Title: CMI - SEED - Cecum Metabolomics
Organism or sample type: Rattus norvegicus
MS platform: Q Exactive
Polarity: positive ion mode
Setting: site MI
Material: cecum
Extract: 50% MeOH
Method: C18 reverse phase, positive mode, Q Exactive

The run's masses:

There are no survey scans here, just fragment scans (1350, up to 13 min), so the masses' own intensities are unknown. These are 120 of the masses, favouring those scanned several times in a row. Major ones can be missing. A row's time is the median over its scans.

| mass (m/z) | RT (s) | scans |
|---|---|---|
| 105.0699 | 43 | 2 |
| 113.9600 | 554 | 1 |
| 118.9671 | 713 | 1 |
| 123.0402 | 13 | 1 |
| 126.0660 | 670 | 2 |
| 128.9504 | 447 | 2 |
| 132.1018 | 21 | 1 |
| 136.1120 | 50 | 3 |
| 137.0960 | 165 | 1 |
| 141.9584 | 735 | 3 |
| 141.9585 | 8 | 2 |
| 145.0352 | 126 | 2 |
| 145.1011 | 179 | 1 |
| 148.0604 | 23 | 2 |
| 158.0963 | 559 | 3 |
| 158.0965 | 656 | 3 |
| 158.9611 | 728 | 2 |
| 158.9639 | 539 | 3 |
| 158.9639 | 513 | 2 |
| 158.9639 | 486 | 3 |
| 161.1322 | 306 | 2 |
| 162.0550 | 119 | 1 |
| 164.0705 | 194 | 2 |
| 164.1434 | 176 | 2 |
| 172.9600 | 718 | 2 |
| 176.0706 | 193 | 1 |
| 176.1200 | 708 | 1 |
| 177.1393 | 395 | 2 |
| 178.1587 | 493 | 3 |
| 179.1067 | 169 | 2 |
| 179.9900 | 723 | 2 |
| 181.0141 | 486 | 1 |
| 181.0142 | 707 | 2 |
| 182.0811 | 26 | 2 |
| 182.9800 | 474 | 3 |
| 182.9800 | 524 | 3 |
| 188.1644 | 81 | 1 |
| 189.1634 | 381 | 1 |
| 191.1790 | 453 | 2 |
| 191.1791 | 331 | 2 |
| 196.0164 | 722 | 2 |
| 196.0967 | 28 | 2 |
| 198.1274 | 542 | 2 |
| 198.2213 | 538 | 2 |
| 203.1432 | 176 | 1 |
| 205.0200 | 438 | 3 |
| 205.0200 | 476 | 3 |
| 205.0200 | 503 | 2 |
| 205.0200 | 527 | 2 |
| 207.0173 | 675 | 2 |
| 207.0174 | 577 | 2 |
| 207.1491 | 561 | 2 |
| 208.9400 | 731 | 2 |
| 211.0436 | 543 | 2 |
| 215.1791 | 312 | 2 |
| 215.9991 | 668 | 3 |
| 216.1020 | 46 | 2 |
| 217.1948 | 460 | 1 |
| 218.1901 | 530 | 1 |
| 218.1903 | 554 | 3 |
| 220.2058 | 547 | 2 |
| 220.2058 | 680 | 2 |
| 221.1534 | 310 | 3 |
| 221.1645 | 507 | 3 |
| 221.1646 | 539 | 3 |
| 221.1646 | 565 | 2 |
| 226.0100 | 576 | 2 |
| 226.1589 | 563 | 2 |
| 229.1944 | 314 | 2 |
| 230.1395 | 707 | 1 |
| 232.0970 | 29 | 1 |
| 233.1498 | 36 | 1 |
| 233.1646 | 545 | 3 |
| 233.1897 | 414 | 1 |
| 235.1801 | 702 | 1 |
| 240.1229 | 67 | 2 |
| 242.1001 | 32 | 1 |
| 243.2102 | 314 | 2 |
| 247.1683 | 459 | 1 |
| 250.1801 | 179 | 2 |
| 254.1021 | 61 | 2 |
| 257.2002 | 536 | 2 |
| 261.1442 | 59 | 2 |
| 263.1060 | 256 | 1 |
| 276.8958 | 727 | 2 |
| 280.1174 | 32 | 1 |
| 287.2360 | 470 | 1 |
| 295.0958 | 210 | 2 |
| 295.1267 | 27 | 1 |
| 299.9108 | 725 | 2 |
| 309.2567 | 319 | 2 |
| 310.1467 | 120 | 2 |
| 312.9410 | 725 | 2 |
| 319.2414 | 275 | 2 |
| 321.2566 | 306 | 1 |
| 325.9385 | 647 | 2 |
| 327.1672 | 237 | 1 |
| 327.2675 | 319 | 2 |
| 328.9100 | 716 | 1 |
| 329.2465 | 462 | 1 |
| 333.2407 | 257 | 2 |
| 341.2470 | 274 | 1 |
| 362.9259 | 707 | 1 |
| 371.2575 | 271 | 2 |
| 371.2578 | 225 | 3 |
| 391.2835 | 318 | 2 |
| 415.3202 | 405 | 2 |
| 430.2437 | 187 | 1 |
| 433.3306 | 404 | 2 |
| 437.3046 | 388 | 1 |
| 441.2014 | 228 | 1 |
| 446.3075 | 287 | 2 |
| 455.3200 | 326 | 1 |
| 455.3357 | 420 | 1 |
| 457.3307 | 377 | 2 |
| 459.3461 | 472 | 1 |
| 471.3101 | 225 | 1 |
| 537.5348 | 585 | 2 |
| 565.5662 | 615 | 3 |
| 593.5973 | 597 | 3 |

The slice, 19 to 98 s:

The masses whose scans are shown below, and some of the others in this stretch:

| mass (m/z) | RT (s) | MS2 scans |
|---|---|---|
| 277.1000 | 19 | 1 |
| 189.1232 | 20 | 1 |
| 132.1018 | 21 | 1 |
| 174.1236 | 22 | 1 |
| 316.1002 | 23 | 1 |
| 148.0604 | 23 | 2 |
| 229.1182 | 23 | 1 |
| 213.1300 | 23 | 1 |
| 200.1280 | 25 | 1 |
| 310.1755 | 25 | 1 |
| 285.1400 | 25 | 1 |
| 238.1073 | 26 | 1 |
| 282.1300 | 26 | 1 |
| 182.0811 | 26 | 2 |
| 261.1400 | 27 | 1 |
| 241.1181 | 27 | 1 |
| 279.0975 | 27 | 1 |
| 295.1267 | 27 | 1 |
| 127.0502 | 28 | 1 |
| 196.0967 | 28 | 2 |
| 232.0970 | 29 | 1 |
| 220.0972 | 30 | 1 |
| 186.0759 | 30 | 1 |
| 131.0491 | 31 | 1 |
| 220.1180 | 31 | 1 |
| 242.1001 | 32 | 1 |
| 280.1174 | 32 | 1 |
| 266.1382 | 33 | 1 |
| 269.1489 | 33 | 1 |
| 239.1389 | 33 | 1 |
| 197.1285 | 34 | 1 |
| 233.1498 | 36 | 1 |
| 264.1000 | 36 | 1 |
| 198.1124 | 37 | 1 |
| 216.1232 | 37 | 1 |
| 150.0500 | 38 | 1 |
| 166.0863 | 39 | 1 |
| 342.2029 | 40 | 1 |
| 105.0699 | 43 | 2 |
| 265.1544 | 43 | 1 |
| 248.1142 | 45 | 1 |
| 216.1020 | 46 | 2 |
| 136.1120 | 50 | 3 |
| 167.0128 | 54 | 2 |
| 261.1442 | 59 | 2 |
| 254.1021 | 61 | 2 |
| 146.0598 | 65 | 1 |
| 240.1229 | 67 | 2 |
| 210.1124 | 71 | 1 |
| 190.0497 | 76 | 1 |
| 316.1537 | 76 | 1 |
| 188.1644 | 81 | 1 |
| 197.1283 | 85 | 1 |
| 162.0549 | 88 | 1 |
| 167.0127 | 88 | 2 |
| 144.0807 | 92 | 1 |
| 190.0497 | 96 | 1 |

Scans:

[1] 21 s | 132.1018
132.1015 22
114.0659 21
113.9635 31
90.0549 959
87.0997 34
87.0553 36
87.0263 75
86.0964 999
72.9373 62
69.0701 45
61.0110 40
Tentatively Leucine, CC(C)CC(N)C(=O)O or a related isomer (C6H13NO2, [M+H]+). Class: Carboxylic acids and derivatives.
Peak formulas, by exact mass:
- 132.1015 C6H14NO2+ (precursor)
- 90.0549 C3H8NO2+
- 86.0964 C5H12N+
- 69.0701 C5H9+

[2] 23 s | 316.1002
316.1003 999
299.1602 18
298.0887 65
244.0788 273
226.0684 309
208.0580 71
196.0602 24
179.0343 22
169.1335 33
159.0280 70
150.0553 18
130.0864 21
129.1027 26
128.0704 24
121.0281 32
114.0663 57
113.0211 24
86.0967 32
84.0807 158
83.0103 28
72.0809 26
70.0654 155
[M+Na]+ of C11H19NO8, probably N-Acetylmuramic Acid, CC(=O)NC1C(O)OC(CO)C(O)C1OC(C)C(=O)O. Class: Organooxygen compounds.
Peak formulas, by exact mass:
- 316.1003 C11H19NNaO8+ (precursor)
- 298.0887 C11H17NNaO7+
- 244.0788 C8H15NNaO6+
- 226.0684 C8H13NNaO5+
- 208.0580 C8H11NNaO4+
- 196.0602 C9H10NO4+
- 179.0343 C9H7O4+
- 159.0280 C6H7O5+
- 150.0553 C8H8NO2+
- 130.0864 C6H12NO2+
- 128.0704 C6H10NO2+
- 121.0281 C7H5O2+
- 113.0211 C3H6NaO3+
- 86.0967 C5H12N+
- 84.0807 C5H10N+
- 83.0103 C2H4NaO2+
- 72.0809 C4H10N+
- 70.0654 C4H8N+
Possible structures for C11H19NO8 [M+Na]+ (probability):
- 89% N-Acetylmuramic Acid, CC(=O)NC1C(O)OC(CO)C(O)C1OC(C)C(=O)O
- 11% not listed

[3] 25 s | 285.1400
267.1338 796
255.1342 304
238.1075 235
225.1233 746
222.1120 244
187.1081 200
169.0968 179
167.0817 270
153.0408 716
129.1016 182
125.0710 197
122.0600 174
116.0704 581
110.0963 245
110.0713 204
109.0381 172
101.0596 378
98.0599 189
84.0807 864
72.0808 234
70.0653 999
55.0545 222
Small ions: 125.0710 C6H9N2O+, 116.0704 C5H10NO2+, 110.0963 C7H12N+, 101.0596 C5H9O2+, 98.0599 C5H8NO+, 84.0807 C5H10N+, 72.0808 C4H10N+, 70.0653 C4H8N+, 55.0545 C4H7+. Often a marker: 84.0807 (lysine or pipecolate immonium), 70.0653 (proline immonium); isomers are possible. No confident formula. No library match.

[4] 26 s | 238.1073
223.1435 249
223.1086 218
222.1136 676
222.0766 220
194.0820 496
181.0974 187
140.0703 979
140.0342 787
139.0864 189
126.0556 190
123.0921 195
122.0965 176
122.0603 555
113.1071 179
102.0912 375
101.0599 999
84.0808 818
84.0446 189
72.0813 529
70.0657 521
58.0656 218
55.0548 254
Tentative composition C12H16NO4+. This scan alone may not settle the call.
Peak formulas, by exact mass:
- 222.0766 C11H12NO4+
- 140.0703 C7H10NO2+
- 140.0342 C6H6NO3+
- 126.0556 C6H8NO2+
- 122.0965 C8H12N+
- 122.0603 C7H8NO+
- 102.0912 C5H12NO+
- 101.0599 C5H9O2+
- 84.0808 C5H10N+
- 84.0446 C4H6NO+
- 72.0813 C4H10N+
- 70.0657 C4H8N+
- 58.0656 C3H8N+
- 55.0548 C4H7+

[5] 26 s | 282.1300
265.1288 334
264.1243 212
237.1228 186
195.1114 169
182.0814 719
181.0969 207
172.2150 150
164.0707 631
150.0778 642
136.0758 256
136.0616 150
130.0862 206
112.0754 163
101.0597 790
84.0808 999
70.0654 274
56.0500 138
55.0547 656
Small ions: 136.0616 C5H6N5+, 130.0862 C6H12NO2+, 101.0597 C5H9O2+, 84.0808 C5H10N+, 70.0654 C4H8N+, 56.0500 C3H6N+, 55.0547 C4H7+. Often a marker: 84.0808 (lysine or pipecolate immonium), 70.0654 (proline immonium); isomers are possible. No confident formula. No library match.

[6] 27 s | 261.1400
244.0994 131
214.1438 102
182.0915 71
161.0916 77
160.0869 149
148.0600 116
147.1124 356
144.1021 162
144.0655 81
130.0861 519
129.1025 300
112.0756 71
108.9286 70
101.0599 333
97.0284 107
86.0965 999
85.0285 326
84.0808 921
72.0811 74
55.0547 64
Small ions: 147.1124 C6H15N2O2+, 144.1021 C7H14NO2+, 129.1025 C6H13N2O+, 86.0965 C5H12N+, 84.0808 C5H10N+, 72.0811 C4H10N+, 55.0547 C4H7+. Often a marker: 86.0965 (leucine or isoleucine immonium), 84.0808 (lysine or pipecolate immonium); isomers are possible. No confident formula. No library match.

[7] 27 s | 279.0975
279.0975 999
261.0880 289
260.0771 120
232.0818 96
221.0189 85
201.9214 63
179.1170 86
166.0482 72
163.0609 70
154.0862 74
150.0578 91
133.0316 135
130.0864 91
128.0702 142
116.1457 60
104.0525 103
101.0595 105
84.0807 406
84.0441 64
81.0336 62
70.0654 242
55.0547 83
Tentative composition C13H15N2O5+. The call may need more than this one scan.
Peak formulas, by exact mass:
- 279.0975 C13H15N2O5+ (precursor)
- 261.0880 C13H13N2O4+
- 221.0189 C9H5N2O5+
- 179.1170 C10H15N2O+
- 163.0609 C6H11O5+
- 154.0862 C8H12NO2+
- 128.0702 C6H10NO2+
- 101.0595 C5H9O2+
- 84.0807 C5H10N+
- 84.0441 C4H6NO+
- 81.0336 C5H5O+
- 70.0654 C4H8N+
- 55.0547 C4H7+

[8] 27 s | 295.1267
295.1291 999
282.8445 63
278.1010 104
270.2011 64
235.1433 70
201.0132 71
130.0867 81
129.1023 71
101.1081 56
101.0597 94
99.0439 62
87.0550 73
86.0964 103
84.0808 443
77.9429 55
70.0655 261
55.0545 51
Losses from the precursor: NH3 to 278.1010. Small ions: 130.0867 C6H12NO2+, 129.1023 C6H13N2O+, 101.0597 C5H9O2+, 99.0439 C5H7O2+, 87.0550 C3H7N2O+, 86.0964 C5H12N+, 84.0808 C5H10N+, 70.0655 C4H8N+, 55.0545 C4H7+. Often a marker: 86.0964 (leucine or isoleucine immonium), 84.0808 (lysine or pipecolate immonium), 70.0655 (proline immonium); isomers are possible. No confident formula. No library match.

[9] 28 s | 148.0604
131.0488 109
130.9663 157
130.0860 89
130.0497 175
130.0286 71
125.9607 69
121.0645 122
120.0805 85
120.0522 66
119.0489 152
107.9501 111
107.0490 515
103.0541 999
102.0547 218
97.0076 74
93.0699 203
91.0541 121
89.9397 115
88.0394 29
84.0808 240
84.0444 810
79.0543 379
Composition C5H10NO4+; not identified further. Much of the strong signal is not assigned to this ion.

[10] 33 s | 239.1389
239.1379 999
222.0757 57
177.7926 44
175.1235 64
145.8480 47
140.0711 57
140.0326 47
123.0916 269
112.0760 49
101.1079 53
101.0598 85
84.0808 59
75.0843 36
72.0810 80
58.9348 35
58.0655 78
Composition C12H19N2O3+; not identified further. This scan alone may not settle the call.
Peak formulas, by exact mass:
- 239.1379 C12H19N2O3+ (precursor)
- 175.1235 C11H15N2+
- 140.0711 C7H10NO2+
- 123.0916 C7H11N2+
- 112.0760 C6H10NO+
- 101.1079 C5H13N2+
- 101.0598 C5H9O2+
- 84.0808 C5H10N+
- 72.0810 C4H10N+
- 58.0655 C3H8N+

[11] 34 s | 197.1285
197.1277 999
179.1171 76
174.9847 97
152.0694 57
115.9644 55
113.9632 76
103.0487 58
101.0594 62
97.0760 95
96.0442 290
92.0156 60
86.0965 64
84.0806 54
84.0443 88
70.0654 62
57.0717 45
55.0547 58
Likely formula C10H16N2O2 ([M+H]+, ion C10H17N2O2+).
Peak formulas, by exact mass:
- 197.1277 C10H17N2O2+ (precursor)
- 179.1171 C10H15N2O+
- 101.0594 C5H9O2+
- 97.0760 C5H9N2+
- 96.0442 C5H6NO+
- 86.0965 C5H12N+
- 84.0806 C5H10N+
- 84.0443 C4H6NO+
- 70.0654 C4H8N+
- 55.0547 C4H7+

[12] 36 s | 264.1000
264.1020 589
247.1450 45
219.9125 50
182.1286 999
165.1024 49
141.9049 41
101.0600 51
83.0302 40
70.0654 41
Small ions: 101.0600 C5H9O2+. Candidate ion formulas, none certain: C9H18N3O4S+, score 0.13. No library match.

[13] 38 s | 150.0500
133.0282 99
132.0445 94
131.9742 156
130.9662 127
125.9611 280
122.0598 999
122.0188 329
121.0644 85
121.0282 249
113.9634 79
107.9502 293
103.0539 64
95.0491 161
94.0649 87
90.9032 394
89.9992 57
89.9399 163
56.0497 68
Losses from the precursor: C2H4 to 122.0188. Small ions: 103.0539 C8H7+. No confident formula. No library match.

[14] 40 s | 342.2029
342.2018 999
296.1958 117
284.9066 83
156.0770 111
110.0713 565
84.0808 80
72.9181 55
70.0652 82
Likely formula C16H27N3O5 ([M+H]+, ion C16H28N3O5+). Class: Carboxylic acids and derivatives.
Peak formulas, by exact mass:
- 342.2018 C16H28N3O5+ (precursor)
- 296.1958 C15H26N3O3+
- 156.0770 C6H10N3O2+
- 110.0713 C5H8N3+
- 84.0808 C5H10N+
- 70.0652 C4H8N+
Possible structures for C16H27N3O5 [M+H]+ (probability):
- 16% O=C(CC(O)CCCCCCCO)NC(Cc1cnc[nH]1)C(=O)O (in silico)
- 84% not listed

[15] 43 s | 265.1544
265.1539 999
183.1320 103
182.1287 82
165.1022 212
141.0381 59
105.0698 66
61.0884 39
Composition C14H21N2O3+; not identified further. This scan alone may not settle the call.

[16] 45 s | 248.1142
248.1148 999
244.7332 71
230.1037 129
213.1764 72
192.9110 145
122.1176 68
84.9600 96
Tentative composition C11H14N5O2+. This scan alone may not settle the call.

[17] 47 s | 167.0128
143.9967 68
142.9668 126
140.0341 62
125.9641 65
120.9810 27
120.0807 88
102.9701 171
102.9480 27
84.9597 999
Likely inorganic or metal-containing ion.

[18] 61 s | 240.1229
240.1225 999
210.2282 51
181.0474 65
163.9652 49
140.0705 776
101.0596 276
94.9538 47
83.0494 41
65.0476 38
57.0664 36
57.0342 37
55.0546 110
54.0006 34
Likely formula C12H17NO4 ([M+H]+, ion C12H18NO4+). This scan alone may not settle the call.
Peak formulas, by exact mass:
- 240.1225 C12H18NO4+ (precursor)
- 140.0705 C7H10NO2+
- 101.0596 C5H9O2+
- 83.0494 C5H7O+
- 57.0342 C3H5O+
- 55.0546 C4H7+

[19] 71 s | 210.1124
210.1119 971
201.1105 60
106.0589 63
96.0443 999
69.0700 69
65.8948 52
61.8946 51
Likely formula C11H15NO3 ([M+H]+, ion C11H16NO3+).
Peak formulas, by exact mass:
- 210.1119 C11H16NO3+ (precursor)
- 96.0443 C5H6NO+
- 69.0700 C5H9+

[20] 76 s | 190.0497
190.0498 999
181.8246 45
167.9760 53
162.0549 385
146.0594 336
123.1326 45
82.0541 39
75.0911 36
Likely formula C10H7NO3 ([M+H]+, ion C10H8NO3+).
Peak formulas, by exact mass:
- 190.0498 C10H8NO3+ (precursor)
- 162.0549 C9H8NO2+
- 146.0594 C9H8NO+
Possible structures (probability):
- 27% (7-hydroxyquinolin-2-yl) formate, O=COc1ccc2ccc(O)cc2n1 as [M+H]+
- 6% 2-hydroxyisoquinolin-2-ium-6-carboxylic acid, O=C(O)c1ccc2c[n+](O)ccc2c1 as [M]+
- 5% 1-hydroxyquinolin-1-ium-5-carboxylic acid, O=C(O)c1cccc2c1ccc[n+]2O as [M]+
- 62% not listed

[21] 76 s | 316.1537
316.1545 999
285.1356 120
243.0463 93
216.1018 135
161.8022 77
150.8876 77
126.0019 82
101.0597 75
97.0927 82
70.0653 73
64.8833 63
Tentative composition C18H22NO4+.

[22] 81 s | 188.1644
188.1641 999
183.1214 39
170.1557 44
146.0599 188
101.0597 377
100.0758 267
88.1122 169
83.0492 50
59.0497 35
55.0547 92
Likely formula C10H21NO2 ([M+H]+, ion C10H22NO2+).
Peak formulas, by exact mass:
- 188.1641 C10H22NO2+ (precursor)
- 101.0597 C5H9O2+
- 100.0758 C5H10NO+
- 88.1122 C5H14N+
- 83.0492 C5H7O+
- 59.0497 C3H7O+
- 55.0547 C4H7+

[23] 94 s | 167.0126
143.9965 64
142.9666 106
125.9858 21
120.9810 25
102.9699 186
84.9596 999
Likely inorganic or metal-containing ion.

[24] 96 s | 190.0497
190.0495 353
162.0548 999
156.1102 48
Likely formula C10H7NO3 ([M+H]+, ion C10H8NO3+). This scan alone may not settle the call.
Peak formulas, by exact mass:
- 190.0495 C10H8NO3+ (precursor)
- 162.0548 C9H8NO2+
Possible structures for C10H7NO3 [M+H]+ (probability):
- 37% Kynurenic acid, O=C(O)c1cc(=O)c2ccccc2[nH]1
- 7% (8-hydroxyquinolin-2-yl) formate, O=COc1ccc2cccc(O)c2n1
- 56% not listed

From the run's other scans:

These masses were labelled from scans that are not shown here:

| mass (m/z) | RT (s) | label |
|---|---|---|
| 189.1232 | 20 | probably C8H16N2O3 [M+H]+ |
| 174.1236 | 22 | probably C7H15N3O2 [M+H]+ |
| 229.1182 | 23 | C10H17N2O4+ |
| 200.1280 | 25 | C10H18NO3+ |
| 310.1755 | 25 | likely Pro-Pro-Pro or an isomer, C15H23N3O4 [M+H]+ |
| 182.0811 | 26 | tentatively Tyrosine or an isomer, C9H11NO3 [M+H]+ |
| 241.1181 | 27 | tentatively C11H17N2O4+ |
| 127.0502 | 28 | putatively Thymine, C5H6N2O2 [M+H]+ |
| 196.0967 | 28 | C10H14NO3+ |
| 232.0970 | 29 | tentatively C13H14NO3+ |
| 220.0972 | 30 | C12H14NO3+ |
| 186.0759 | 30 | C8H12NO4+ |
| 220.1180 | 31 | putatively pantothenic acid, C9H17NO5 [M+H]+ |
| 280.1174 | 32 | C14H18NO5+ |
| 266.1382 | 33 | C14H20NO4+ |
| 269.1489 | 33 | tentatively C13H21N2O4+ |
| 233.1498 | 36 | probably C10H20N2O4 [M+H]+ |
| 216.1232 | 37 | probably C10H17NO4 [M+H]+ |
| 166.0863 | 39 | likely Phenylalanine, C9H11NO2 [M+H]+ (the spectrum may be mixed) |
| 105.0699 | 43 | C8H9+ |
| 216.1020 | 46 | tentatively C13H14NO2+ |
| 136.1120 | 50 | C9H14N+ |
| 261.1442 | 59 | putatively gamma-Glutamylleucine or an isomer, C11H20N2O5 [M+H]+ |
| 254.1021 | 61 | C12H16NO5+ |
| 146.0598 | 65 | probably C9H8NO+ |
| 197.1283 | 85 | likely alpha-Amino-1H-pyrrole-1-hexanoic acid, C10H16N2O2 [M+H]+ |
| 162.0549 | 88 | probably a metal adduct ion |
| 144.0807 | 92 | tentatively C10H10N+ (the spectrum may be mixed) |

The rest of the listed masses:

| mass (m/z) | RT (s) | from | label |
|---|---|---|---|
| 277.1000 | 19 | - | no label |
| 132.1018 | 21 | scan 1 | tentatively Leucine or an isomer, C6H13NO2 [M+H]+ |
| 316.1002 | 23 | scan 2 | likely N-Acetylmuramic Acid, C11H19NO8 [M+Na]+ |
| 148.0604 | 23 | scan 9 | probably C5H10NO4+ (the spectrum may be mixed) |
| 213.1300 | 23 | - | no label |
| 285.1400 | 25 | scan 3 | no label |
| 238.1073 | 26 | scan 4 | tentatively C12H16NO4+ |
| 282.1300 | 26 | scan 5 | no label |
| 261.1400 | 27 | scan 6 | no label |
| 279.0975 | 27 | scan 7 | tentatively C13H15N2O5+ |
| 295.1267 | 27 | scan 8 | no label |
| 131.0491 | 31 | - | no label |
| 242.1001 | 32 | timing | probably [M+Na]+ of the molecule that gives 220.1180 (putatively pantothenic acid) |
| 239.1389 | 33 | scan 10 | probably C12H19N2O3+ |
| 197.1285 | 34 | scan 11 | probably C10H16N2O2 [M+H]+ |
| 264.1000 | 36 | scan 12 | no label |
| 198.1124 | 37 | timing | probably [M+H-H2O]+ of the molecule that gives 216.1232 (C10H17NO4) |
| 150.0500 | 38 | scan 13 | no label |
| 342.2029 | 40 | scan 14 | probably C16H27N3O5 [M+H]+ |
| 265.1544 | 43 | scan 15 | probably C14H21N2O3+ |
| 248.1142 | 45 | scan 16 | tentatively C11H14N5O2+ |
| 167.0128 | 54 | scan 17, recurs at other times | probably an inorganic or metal-containing ion (perhaps background, or a peak's tail) |
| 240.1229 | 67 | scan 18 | probably C12H17NO4 [M+H]+ |
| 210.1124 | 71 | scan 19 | probably C11H15NO3 [M+H]+ |
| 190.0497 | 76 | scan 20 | probably C10H7NO3 [M+H]+ |
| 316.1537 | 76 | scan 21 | tentatively C18H22NO4+ |
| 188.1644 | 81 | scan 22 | probably C10H21NO2 [M+H]+ |
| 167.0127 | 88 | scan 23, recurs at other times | probably an inorganic or metal-containing ion (perhaps background, or a peak's tail) |
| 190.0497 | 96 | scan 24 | probably C10H7NO3 [M+H]+ |

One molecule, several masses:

- At 31 s, 2 masses probably come from one molecule, putatively pantothenic acid (C9H17NO5): 220.1180 [M+H]+ and 242.1001 [M+Na]+.
- At 37 s, 2 masses probably come from one molecule, C10H17NO4: 216.1232 [M+H]+ and 198.1124 [M+H-H2O]+.